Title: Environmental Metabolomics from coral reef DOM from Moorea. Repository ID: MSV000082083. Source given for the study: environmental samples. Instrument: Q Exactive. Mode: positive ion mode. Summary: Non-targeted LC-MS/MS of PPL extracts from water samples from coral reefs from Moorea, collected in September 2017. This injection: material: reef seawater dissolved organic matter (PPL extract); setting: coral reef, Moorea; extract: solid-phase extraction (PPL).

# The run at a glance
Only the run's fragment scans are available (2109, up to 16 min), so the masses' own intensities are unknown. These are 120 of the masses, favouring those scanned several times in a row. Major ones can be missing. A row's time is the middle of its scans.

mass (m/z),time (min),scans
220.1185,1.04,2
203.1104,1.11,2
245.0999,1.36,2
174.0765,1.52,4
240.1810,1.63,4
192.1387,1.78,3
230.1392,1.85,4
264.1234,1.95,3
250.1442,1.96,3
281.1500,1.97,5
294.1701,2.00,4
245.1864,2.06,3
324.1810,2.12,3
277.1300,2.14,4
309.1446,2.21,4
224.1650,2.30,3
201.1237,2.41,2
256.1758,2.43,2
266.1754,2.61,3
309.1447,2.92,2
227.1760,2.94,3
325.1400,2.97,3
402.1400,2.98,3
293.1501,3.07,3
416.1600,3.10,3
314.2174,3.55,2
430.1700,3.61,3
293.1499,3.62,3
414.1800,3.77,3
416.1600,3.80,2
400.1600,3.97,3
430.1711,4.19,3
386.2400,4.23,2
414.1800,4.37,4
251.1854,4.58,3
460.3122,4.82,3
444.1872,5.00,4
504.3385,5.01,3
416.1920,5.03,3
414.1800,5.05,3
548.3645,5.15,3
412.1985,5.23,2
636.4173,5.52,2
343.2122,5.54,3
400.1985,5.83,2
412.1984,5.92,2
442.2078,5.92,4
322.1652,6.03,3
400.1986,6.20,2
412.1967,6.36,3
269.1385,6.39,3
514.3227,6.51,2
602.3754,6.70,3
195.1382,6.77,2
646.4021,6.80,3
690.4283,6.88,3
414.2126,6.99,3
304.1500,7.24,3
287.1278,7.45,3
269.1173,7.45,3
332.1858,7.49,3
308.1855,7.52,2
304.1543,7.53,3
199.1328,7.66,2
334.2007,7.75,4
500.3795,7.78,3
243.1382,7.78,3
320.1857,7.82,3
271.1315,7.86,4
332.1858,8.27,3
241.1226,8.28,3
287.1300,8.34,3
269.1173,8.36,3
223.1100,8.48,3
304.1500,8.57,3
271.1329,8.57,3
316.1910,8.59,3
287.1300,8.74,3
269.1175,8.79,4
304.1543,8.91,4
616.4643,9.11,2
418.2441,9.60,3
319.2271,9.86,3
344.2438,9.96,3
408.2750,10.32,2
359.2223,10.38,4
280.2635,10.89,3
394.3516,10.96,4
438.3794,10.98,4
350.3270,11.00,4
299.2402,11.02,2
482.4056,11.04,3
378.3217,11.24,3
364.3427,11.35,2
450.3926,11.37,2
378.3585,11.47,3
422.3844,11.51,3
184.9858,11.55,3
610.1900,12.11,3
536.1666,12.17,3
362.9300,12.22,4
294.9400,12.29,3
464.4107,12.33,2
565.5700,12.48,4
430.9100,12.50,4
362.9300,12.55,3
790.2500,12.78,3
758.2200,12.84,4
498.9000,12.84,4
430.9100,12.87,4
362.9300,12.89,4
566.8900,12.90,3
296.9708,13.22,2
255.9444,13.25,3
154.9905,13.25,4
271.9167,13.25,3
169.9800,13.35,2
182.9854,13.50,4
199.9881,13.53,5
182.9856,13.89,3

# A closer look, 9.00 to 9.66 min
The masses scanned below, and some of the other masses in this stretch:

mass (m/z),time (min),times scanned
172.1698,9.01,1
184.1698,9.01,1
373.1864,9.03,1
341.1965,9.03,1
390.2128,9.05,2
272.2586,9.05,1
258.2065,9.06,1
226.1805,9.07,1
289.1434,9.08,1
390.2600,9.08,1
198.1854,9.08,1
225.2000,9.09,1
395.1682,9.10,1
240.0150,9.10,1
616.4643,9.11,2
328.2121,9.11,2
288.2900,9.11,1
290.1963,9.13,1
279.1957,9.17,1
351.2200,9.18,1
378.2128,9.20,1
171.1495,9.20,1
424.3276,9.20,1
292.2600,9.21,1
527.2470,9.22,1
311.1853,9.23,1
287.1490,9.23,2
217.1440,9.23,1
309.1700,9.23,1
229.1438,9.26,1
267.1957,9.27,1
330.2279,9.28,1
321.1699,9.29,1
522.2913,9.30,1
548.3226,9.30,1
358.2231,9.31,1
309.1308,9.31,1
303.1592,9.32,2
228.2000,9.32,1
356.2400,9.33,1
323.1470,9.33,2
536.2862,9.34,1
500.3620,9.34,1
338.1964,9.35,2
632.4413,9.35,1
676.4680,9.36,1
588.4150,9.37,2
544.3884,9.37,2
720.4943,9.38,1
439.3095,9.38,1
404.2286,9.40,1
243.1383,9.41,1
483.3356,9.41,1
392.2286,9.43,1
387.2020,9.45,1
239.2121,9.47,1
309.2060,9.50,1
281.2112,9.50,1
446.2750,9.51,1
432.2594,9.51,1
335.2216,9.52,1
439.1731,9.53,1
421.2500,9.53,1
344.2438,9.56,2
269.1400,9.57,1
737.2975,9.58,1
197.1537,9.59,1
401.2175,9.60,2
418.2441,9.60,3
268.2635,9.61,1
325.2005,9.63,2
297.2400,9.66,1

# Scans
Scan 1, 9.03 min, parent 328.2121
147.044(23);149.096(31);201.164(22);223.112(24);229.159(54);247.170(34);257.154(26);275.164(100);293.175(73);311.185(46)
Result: Likely formula C17H26O5 ([M+NH4]+, ion C17H30NO5+). Estimated probability 0.99.
Fragment ions:
- m/z 147.044 C9H7O2+
- m/z 149.096 C10H13O+
- m/z 201.164 C15H21+
- m/z 229.159 C16H21O+
- m/z 247.170 C16H23O2+
- m/z 257.154 C17H21O2+
- m/z 275.164 C17H23O3+
- m/z 293.175 C17H25O4+
- m/z 311.185 C17H27O5+

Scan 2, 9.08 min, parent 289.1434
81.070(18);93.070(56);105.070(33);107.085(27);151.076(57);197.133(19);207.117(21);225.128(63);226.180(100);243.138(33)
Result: Composition C17H21O4+; not identified further. Estimated probability 1.00.
Fragment ions:
- m/z 81.070 C6H9+
- m/z 93.070 C7H9+
- m/z 105.070 C8H9+
- m/z 107.085 C8H11+
- m/z 151.076 C9H11O2+
- m/z 197.133 C15H17+
- m/z 207.117 C16H15+
- m/z 225.128 C16H17O+
- m/z 243.138 C16H19O2+

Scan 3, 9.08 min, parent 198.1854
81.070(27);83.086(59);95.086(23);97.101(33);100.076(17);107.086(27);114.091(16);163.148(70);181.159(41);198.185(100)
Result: Composition C12H24NO+; not identified further. Estimated probability 1.00.
Fragment ions:
- m/z 81.070 C6H9+
- m/z 83.086 C6H11+
- m/z 95.086 C7H11+
- m/z 97.101 C7H13+
- m/z 100.076 C5H10NO+
- m/z 107.086 C8H11+
- m/z 114.091 C6H12NO+
- m/z 163.148 C12H19+
- m/z 181.159 C12H21O+
- m/z 198.185 C12H24NO+ (precursor)

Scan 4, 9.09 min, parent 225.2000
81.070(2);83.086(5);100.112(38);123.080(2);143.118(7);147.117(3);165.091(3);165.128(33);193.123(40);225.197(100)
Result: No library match. No formula scored well.

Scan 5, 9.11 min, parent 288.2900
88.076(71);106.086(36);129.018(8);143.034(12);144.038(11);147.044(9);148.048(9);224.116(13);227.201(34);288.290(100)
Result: Composition C17H38NO2+; not identified further. Estimated probability 0.98.
Fragment ions:
- m/z 88.076 C4H10NO+
- m/z 106.086 C4H12NO2+
- m/z 288.290 C17H38NO2+ (precursor)

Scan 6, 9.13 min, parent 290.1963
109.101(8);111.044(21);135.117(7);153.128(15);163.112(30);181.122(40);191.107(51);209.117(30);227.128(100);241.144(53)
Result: Level 3: related to the [M+NH4]+ ion of 4-Oxododecanedioic acid, O=C(O)CCCCCCCC(=O)CCC(=O)O, with +C2H4 (+28.0313 Da). That gives C14H24O5 ([M+NH4]+). The scaffold is a hypothesis.
Fragment ions:
- m/z 109.101 C8H13+
- m/z 111.044 C6H7O2+
- m/z 135.117 C10H15+
- m/z 153.128 C10H17O+
- m/z 163.112 C11H15O+
- m/z 181.122 C11H17O2+
- m/z 191.107 C12H15O2+
- m/z 209.117 C12H17O3+
- m/z 227.128 C12H19O4+

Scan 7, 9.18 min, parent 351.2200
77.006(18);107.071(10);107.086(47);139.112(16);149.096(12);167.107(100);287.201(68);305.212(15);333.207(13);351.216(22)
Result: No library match. Formula candidates: C19H32N2O2P+, score 0.14. By mass alone: 149.096 C10H13O+, 139.112 C9H15O+, 107.086 C8H11+, 107.071 C4H11O3+.

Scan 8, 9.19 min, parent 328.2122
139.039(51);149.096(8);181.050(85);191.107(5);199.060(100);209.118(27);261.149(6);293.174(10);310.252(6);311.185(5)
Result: Likely formula C17H26O5 ([M+NH4]+, ion C17H30NO5+). Estimated probability 0.86.
Fragment ions:
- m/z 139.039 C7H7O3+
- m/z 149.096 C10H13O+
- m/z 199.060 C9H11O5+
- m/z 209.118 C12H17O3+
- m/z 261.149 C16H21O3+
- m/z 293.174 C17H25O4+
- m/z 311.185 C17H27O5+

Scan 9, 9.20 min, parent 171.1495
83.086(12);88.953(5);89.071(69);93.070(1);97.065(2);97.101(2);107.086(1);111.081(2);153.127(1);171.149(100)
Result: Likely formula C9H18N2O ([M+H]+, ion C9H19N2O+). Estimated probability 0.89.
Fragment ions:
- m/z 83.086 C6H11+
- m/z 89.071 C3H9N2O+
- m/z 171.149 C9H19N2O+ (precursor)
Structure candidates for C9H18N2O [M+H]+, most likely first:
- 3-Cyclohexyl-1,1-dimethylurea, CN(C)C(=O)NC1CCCCC1 12%
- 1-Cyclohexyl-3-ethylurea, CCNC(=O)NC1CCCCC1 5%
- not listed 83%

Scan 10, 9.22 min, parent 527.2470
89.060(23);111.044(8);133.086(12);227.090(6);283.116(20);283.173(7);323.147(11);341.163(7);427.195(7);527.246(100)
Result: Tentative composition C24H40NaO11+. Estimated probability 0.78.
Fragment ions:
- m/z 89.060 C4H9O2+
- m/z 111.044 C6H7O2+
- m/z 133.086 C6H13O3+
- m/z 227.090 C9H16NaO5+
- m/z 283.116 C12H20NaO6+
- m/z 323.147 C15H24NaO6+
- m/z 427.195 C19H32NaO9+
- m/z 527.246 C24H40NaO11+ (precursor)

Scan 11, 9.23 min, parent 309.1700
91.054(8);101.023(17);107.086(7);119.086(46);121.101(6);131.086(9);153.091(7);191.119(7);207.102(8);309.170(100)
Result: Composition C17H25O5+; not identified further. Estimated probability 0.99.
Fragment ions:
- m/z 91.054 C7H7+
- m/z 101.023 C4H5O3+
- m/z 107.086 C8H11+
- m/z 119.086 C9H11+
- m/z 121.101 C9H13+
- m/z 131.086 C10H11+
- m/z 153.091 C9H13O2+
- m/z 207.102 C12H15O3+
- m/z 309.170 C17H25O5+ (precursor)

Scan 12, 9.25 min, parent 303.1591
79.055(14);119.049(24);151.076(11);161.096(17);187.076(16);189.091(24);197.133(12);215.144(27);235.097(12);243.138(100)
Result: Composition C18H23O4+; not identified further. Estimated probability 1.00.
Fragment ions:
- m/z 79.055 C6H7+
- m/z 119.049 C8H7O+
- m/z 151.076 C9H11O2+
- m/z 161.096 C11H13O+
- m/z 187.076 C12H11O2+
- m/z 189.091 C12H13O2+
- m/z 197.133 C15H17+
- m/z 215.144 C15H19O+
- m/z 235.097 C13H15O4+
- m/z 243.138 C16H19O2+

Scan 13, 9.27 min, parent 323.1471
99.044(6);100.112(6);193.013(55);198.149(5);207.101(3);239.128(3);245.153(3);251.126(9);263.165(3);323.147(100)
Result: Tentative composition C15H24NaO6+. A better scan would help confirm this.

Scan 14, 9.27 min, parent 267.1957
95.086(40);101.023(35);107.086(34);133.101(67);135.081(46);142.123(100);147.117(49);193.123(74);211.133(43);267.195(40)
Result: Composition C16H27O3+; not identified further. Estimated probability 1.00.
Fragment ions:
- m/z 95.086 C7H11+
- m/z 101.023 C4H5O3+
- m/z 107.086 C8H11+
- m/z 133.101 C10H13+
- m/z 135.081 C9H11O+
- m/z 147.117 C11H15+
- m/z 193.123 C12H17O2+
- m/z 211.133 C12H19O3+
- m/z 267.195 C16H27O3+ (precursor)

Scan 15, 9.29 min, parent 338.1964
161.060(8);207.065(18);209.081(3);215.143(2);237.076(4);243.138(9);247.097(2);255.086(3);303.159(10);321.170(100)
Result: Likely formula C18H24O5 ([M+NH4]+, ion C18H28NO5+). Estimated probability 0.99.
Fragment ions:
- m/z 161.060 C10H9O2+
- m/z 207.065 C11H11O4+
- m/z 237.076 C12H13O5+
- m/z 243.138 C16H19O2+
- m/z 303.159 C18H23O4+
- m/z 321.170 C18H25O5+

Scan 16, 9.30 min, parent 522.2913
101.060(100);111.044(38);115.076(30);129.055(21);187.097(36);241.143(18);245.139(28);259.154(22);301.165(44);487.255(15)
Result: Likely formula C24H40O11 ([M+NH4]+, ion C24H44NO11+). Estimated probability 0.91.
Fragment ions:
- m/z 101.060 C5H9O2+
- m/z 111.044 C6H7O2+
- m/z 115.076 C6H11O2+
- m/z 129.055 C6H9O3+
- m/z 187.097 C9H15O4+
- m/z 241.143 C13H21O4+
- m/z 245.139 C12H21O5+
- m/z 259.154 C13H23O5+
- m/z 301.165 C15H25O6+
- m/z 487.255 C24H39O10+

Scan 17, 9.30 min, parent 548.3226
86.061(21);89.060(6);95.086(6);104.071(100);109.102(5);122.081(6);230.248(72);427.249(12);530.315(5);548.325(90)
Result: Tentative composition C30H46NO8+. Estimated probability 0.76.
Fragment ions:
- m/z 86.061 C4H8NO+
- m/z 95.086 C7H11+
- m/z 104.071 C4H10NO2+
- m/z 109.102 C8H13+
- m/z 122.081 C4H12NO3+
- m/z 230.248 C14H32NO+
- m/z 427.249 C26H35O5+
- m/z 548.325 C30H46NO8+ (precursor)

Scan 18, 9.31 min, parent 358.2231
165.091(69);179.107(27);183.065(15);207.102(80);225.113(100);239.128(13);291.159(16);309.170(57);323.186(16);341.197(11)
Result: Likely formula C18H28O6 ([M+NH4]+, ion C18H32NO6+). Estimated probability 0.99.
Fragment ions:
- m/z 165.091 C10H13O2+
- m/z 179.107 C11H15O2+
- m/z 183.065 C9H11O4+
- m/z 225.113 C12H17O4+
- m/z 239.128 C13H19O4+
- m/z 291.159 C17H23O4+
- m/z 309.170 C17H25O5+
- m/z 323.186 C18H27O5+
- m/z 341.197 C18H29O6+

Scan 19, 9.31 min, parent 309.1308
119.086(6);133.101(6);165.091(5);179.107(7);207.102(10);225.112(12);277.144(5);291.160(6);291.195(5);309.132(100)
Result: Tentative composition C12H17N6O4+. This spectrum alone may not be enough to confirm it.

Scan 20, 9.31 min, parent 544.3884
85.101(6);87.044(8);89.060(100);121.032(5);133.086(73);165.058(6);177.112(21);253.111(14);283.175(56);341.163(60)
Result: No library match. No formula scored well. By mass alone: 133.086 C6H13O3+, 89.060 C4H9O2+, 87.044 C4H7O2+, 85.101 C6H13+.

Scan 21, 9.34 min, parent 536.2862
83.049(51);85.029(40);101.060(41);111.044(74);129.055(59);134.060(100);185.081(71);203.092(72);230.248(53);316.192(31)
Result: Composition C28H42NO9+; not identified further. Estimated probability 0.92.
Fragment ions:
- m/z 83.049 C5H7O+
- m/z 85.029 C4H5O2+
- m/z 101.060 C5H9O2+
- m/z 111.044 C6H7O2+
- m/z 129.055 C6H9O3+
- m/z 134.060 C8H8NO+
- m/z 185.081 C9H13O4+
- m/z 203.092 C9H15O5+
- m/z 230.248 C14H32NO+
- m/z 316.192 C19H26NO3+

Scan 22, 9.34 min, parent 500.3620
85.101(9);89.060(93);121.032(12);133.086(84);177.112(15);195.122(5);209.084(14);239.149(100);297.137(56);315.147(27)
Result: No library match. No formula scored well. By mass alone: 133.086 C6H13O3+, 89.060 C4H9O2+, 85.101 C6H13+.

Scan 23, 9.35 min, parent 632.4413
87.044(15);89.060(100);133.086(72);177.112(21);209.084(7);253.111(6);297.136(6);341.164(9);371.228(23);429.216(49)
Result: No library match. No formula scored well. By mass alone: 133.086 C6H13O3+, 89.060 C4H9O2+, 87.044 C4H7O2+.

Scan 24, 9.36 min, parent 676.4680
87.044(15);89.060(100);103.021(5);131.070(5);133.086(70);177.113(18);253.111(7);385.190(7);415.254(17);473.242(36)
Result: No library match. No formula scored well. By mass alone: 133.086 C6H13O3+, 131.070 C6H11O3+, 89.060 C4H9O2+, 87.044 C4H7O2+.

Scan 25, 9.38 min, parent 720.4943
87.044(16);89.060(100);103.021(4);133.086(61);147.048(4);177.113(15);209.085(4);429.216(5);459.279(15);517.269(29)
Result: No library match. No formula scored well. By mass alone: 133.086 C6H13O3+, 89.060 C4H9O2+, 87.044 C4H7O2+.

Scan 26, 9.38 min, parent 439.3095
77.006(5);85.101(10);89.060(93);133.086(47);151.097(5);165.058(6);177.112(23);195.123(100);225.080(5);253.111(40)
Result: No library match. Formula candidates: C22H47O6S+, score 0.49. By mass alone: 133.086 C6H13O3+, 89.060 C4H9O2+, 85.101 C6H13+.

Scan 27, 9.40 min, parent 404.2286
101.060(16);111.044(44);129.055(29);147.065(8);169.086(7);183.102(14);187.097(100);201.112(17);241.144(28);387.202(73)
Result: Likely formula C19H30O8 ([M+NH4]+, ion C19H34NO8+). Estimated probability 1.00.
Fragment ions:
- m/z 101.060 C5H9O2+
- m/z 111.044 C6H7O2+
- m/z 129.055 C6H9O3+
- m/z 147.065 C6H11O4+
- m/z 169.086 C9H13O3+
- m/z 183.102 C10H15O3+
- m/z 187.097 C9H15O4+
- m/z 201.112 C10H17O4+
- m/z 241.144 C13H21O4+
- m/z 387.202 C19H31O8+

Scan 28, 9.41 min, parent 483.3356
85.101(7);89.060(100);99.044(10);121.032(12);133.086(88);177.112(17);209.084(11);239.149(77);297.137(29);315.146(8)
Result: Tentative composition C24H51O7S+. Estimated probability 0.53.
Fragment ions:
- m/z 85.101 C6H13+
- m/z 99.044 C5H7O2+
- m/z 121.032 C4H9O2S+
- m/z 209.084 C8H17O4S+
- m/z 239.149 C10H23O6+
- m/z 297.137 C12H25O6S+

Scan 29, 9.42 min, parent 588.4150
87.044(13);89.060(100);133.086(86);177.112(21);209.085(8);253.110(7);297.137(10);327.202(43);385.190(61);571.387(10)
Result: Tentative composition C28H62NO9S+. Estimated probability 0.64.
Fragment ions:
- m/z 87.044 C4H7O2+
- m/z 89.060 C4H9O2+
- m/z 133.086 C6H13O3+
- m/z 177.112 C8H17O4+
- m/z 209.085 C8H17O4S+
- m/z 253.110 C10H21O5S+
- m/z 297.137 C12H25O6S+
- m/z 327.202 C14H31O8+
- m/z 571.387 C28H59O9S+

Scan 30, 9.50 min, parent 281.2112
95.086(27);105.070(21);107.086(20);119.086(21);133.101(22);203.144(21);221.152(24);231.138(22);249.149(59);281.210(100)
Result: Composition C17H29O3+; not identified further. Estimated probability 0.97.
Fragment ions:
- m/z 95.086 C7H11+
- m/z 105.070 C8H9+
- m/z 107.086 C8H11+
- m/z 119.086 C9H11+
- m/z 133.101 C10H13+
- m/z 203.144 C14H19O+
- m/z 281.210 C17H29O3+ (precursor)

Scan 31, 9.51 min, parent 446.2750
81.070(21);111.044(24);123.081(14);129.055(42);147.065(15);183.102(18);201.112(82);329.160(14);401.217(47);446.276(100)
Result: Likely formula C22H36O8 ([M+NH4]+, ion C22H40NO8+). Estimated probability 0.88.
Fragment ions:
- m/z 81.070 C6H9+
- m/z 111.044 C6H7O2+
- m/z 123.081 C8H11O+
- m/z 129.055 C6H9O3+
- m/z 147.065 C6H11O4+
- m/z 183.102 C10H15O3+
- m/z 201.112 C10H17O4+
- m/z 329.160 C16H25O7+
- m/z 401.217 C20H33O8+
- m/z 446.276 C22H40NO8+ (precursor)

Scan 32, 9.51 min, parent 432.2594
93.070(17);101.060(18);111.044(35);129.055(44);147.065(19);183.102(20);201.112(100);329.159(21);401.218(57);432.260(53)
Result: Tentative composition C21H38NO8+. Estimated probability 0.69.
Fragment ions:
- m/z 93.070 C7H9+
- m/z 101.060 C5H9O2+
- m/z 111.044 C6H7O2+
- m/z 129.055 C6H9O3+
- m/z 147.065 C6H11O4+
- m/z 183.102 C10H15O3+
- m/z 201.112 C10H17O4+
- m/z 329.159 C16H25O7+
- m/z 401.218 C20H33O8+
- m/z 432.260 C21H38NO8+ (precursor)

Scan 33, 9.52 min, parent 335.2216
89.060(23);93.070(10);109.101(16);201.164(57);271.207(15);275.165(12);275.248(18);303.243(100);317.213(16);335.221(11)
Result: Likely formula C20H30O4 ([M+H]+, ion C20H31O4+). Estimated probability 0.94.
Fragment ions:
- m/z 93.070 C7H9+
- m/z 109.101 C8H13+
- m/z 201.164 C15H21+
- m/z 271.207 C19H27O+
- m/z 275.165 C17H23O3+
- m/z 335.221 C20H31O4+ (precursor)

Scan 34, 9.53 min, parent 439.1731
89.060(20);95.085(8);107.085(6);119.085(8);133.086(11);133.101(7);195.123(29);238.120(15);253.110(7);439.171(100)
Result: Likely formula C20H32O8 ([M+K]+, ion C20H32KO8+). Another ion of the same compound would help confirm this. Estimated probability 0.85.
Fragment ions:
- m/z 89.060 C4H9O2+
- m/z 95.085 C7H11+
- m/z 107.085 C8H11+
- m/z 119.085 C9H11+
- m/z 133.086 C6H13O3+
- m/z 133.101 C10H13+
- m/z 195.123 C8H19O5+
- m/z 238.120 C13H18O4+•
- m/z 439.171 C20H32KO8+ (precursor)

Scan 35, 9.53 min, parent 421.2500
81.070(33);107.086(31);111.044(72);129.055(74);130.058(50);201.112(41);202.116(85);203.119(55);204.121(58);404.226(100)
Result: Reads as magnesium adduct ion (MgC18H39NO8+). Estimated probability 0.54.

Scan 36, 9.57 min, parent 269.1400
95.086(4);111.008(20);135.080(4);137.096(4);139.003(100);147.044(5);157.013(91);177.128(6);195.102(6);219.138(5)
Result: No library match. No formula scored well. By mass alone: 157.013 C6H5O5+, 111.008 C5H3O3+.

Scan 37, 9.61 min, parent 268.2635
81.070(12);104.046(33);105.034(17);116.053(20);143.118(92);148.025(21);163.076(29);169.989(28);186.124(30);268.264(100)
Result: Tentative composition C17H34NO+. A better scan would help confirm this.

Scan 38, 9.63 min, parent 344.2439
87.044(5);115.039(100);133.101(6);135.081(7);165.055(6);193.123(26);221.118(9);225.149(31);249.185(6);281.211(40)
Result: Tentative composition C18H34NO5+. Estimated probability 0.55.
Fragment ions:
- m/z 87.044 C4H7O2+
- m/z 115.039 C5H7O3+
- m/z 133.101 C10H13+
- m/z 135.081 C9H11O+
- m/z 165.055 C9H9O3+
- m/z 225.149 C13H21O3+
- m/z 249.185 C16H25O2+
- m/z 281.211 C17H29O3+

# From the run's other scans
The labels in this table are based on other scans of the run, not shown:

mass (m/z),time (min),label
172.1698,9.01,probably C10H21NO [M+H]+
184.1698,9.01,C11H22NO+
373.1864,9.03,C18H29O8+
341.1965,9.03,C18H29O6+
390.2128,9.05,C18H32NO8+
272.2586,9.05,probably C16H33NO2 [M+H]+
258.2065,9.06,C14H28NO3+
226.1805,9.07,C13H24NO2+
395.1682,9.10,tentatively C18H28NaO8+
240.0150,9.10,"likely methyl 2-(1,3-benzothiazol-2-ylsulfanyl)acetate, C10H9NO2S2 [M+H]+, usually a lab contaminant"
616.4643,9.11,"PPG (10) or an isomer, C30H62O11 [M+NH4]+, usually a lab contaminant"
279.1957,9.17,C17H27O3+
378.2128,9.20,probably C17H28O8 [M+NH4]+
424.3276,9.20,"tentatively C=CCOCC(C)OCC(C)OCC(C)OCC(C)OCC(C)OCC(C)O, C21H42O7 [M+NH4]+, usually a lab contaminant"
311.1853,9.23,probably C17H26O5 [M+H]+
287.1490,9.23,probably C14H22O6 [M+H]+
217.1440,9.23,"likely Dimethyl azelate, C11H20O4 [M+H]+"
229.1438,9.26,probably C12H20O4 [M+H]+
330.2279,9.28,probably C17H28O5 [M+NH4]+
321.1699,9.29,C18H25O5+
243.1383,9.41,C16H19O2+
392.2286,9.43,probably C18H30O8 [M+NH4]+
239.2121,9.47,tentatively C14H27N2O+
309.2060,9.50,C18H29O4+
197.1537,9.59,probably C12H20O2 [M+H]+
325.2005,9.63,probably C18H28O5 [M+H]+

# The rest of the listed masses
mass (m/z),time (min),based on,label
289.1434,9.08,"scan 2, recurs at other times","C17H21O4+ (perhaps background, or a peak's tail)"
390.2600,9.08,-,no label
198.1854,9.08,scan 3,C12H24NO+
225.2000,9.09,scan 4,no label
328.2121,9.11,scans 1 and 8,probably C17H26O5 [M+NH4]+
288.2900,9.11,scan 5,C17H38NO2+
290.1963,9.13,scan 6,probably C14H24O5 [M+NH4]+
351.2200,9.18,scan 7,no label
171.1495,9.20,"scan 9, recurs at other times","probably C9H18N2O [M+H]+ (perhaps background, or a peak's tail)"
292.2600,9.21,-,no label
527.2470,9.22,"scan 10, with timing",probably [M+Na]+ of the molecule that gives 522.2913 (C24H40O11)
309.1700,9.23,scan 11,C17H25O5+
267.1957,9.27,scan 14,C16H27O3+
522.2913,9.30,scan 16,probably C24H40O11 [M+NH4]+
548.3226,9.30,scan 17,tentatively C30H46NO8+
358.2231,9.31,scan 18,probably C18H28O6 [M+NH4]+
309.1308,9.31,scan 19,tentatively C12H17N6O4+
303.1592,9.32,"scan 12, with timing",probably [M+H-H2O]+ of the molecule that gives 338.1964 (C18H24O5)
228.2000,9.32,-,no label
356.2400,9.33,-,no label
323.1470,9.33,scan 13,tentatively C15H24NaO6+
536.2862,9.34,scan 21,C28H42NO9+
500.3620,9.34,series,"probably an ethoxylated polymer, in a series 44.026 Da apart in neutral mass"
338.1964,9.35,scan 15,probably C18H24O5 [M+NH4]+
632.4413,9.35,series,"probably an ethoxylated polymer, in a series 44.026 Da apart in neutral mass"
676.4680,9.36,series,"probably an ethoxylated polymer, in a series 44.026 Da apart in neutral mass"
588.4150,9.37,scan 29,"tentatively C28H62NO9S+, in a PEG-type series, so probably a contaminant"
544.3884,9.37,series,"probably an ethoxylated polymer, in a series 44.026 Da apart in neutral mass"
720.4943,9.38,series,"probably an ethoxylated polymer, in a series 44.026 Da apart in neutral mass"
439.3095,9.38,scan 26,no label
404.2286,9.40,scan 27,probably C19H30O8 [M+NH4]+
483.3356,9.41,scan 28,tentatively C24H51O7S+
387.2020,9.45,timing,probably [M+H]+ of the molecule that gives 404.2286 (C19H30O8)
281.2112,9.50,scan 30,C17H29O3+
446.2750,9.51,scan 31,probably C22H36O8 [M+NH4]+
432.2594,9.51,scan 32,tentatively C21H38NO8+
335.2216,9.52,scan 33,probably C20H30O4 [M+H]+
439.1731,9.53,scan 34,probably C20H32O8 [M+K]+
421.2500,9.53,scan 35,probably a magnesium adduct ion
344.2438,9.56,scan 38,tentatively C18H34NO5+
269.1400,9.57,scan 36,no label
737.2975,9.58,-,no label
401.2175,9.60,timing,probably [M+H]+ of the molecule that gives 439.1731 (C20H32O8)
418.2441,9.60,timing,probably [M+NH4]+ of the molecule that gives 439.1731 (C20H32O8)
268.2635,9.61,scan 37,tentatively C17H34NO+
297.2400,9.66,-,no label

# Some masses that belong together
- At 9.30 min, 2 masses probably come from one molecule, C24H40O11: 522.2913 [M+NH4]+ and 527.2470 [M+Na]+.
- At 9.35 min, 2 masses probably come from one molecule, C18H24O5: 338.1964 [M+NH4]+ and 303.1592 [M+H-H2O]+.
- At 9.40 min, 2 masses probably come from one molecule, C19H30O8: 404.2286 [M+NH4]+ and 387.2020 [M+H]+.
- At 9.53 min, 3 masses probably come from one molecule, C20H32O8: 439.1731 [M+K]+, 401.2175 [M+H]+ and 418.2441 [M+NH4]+.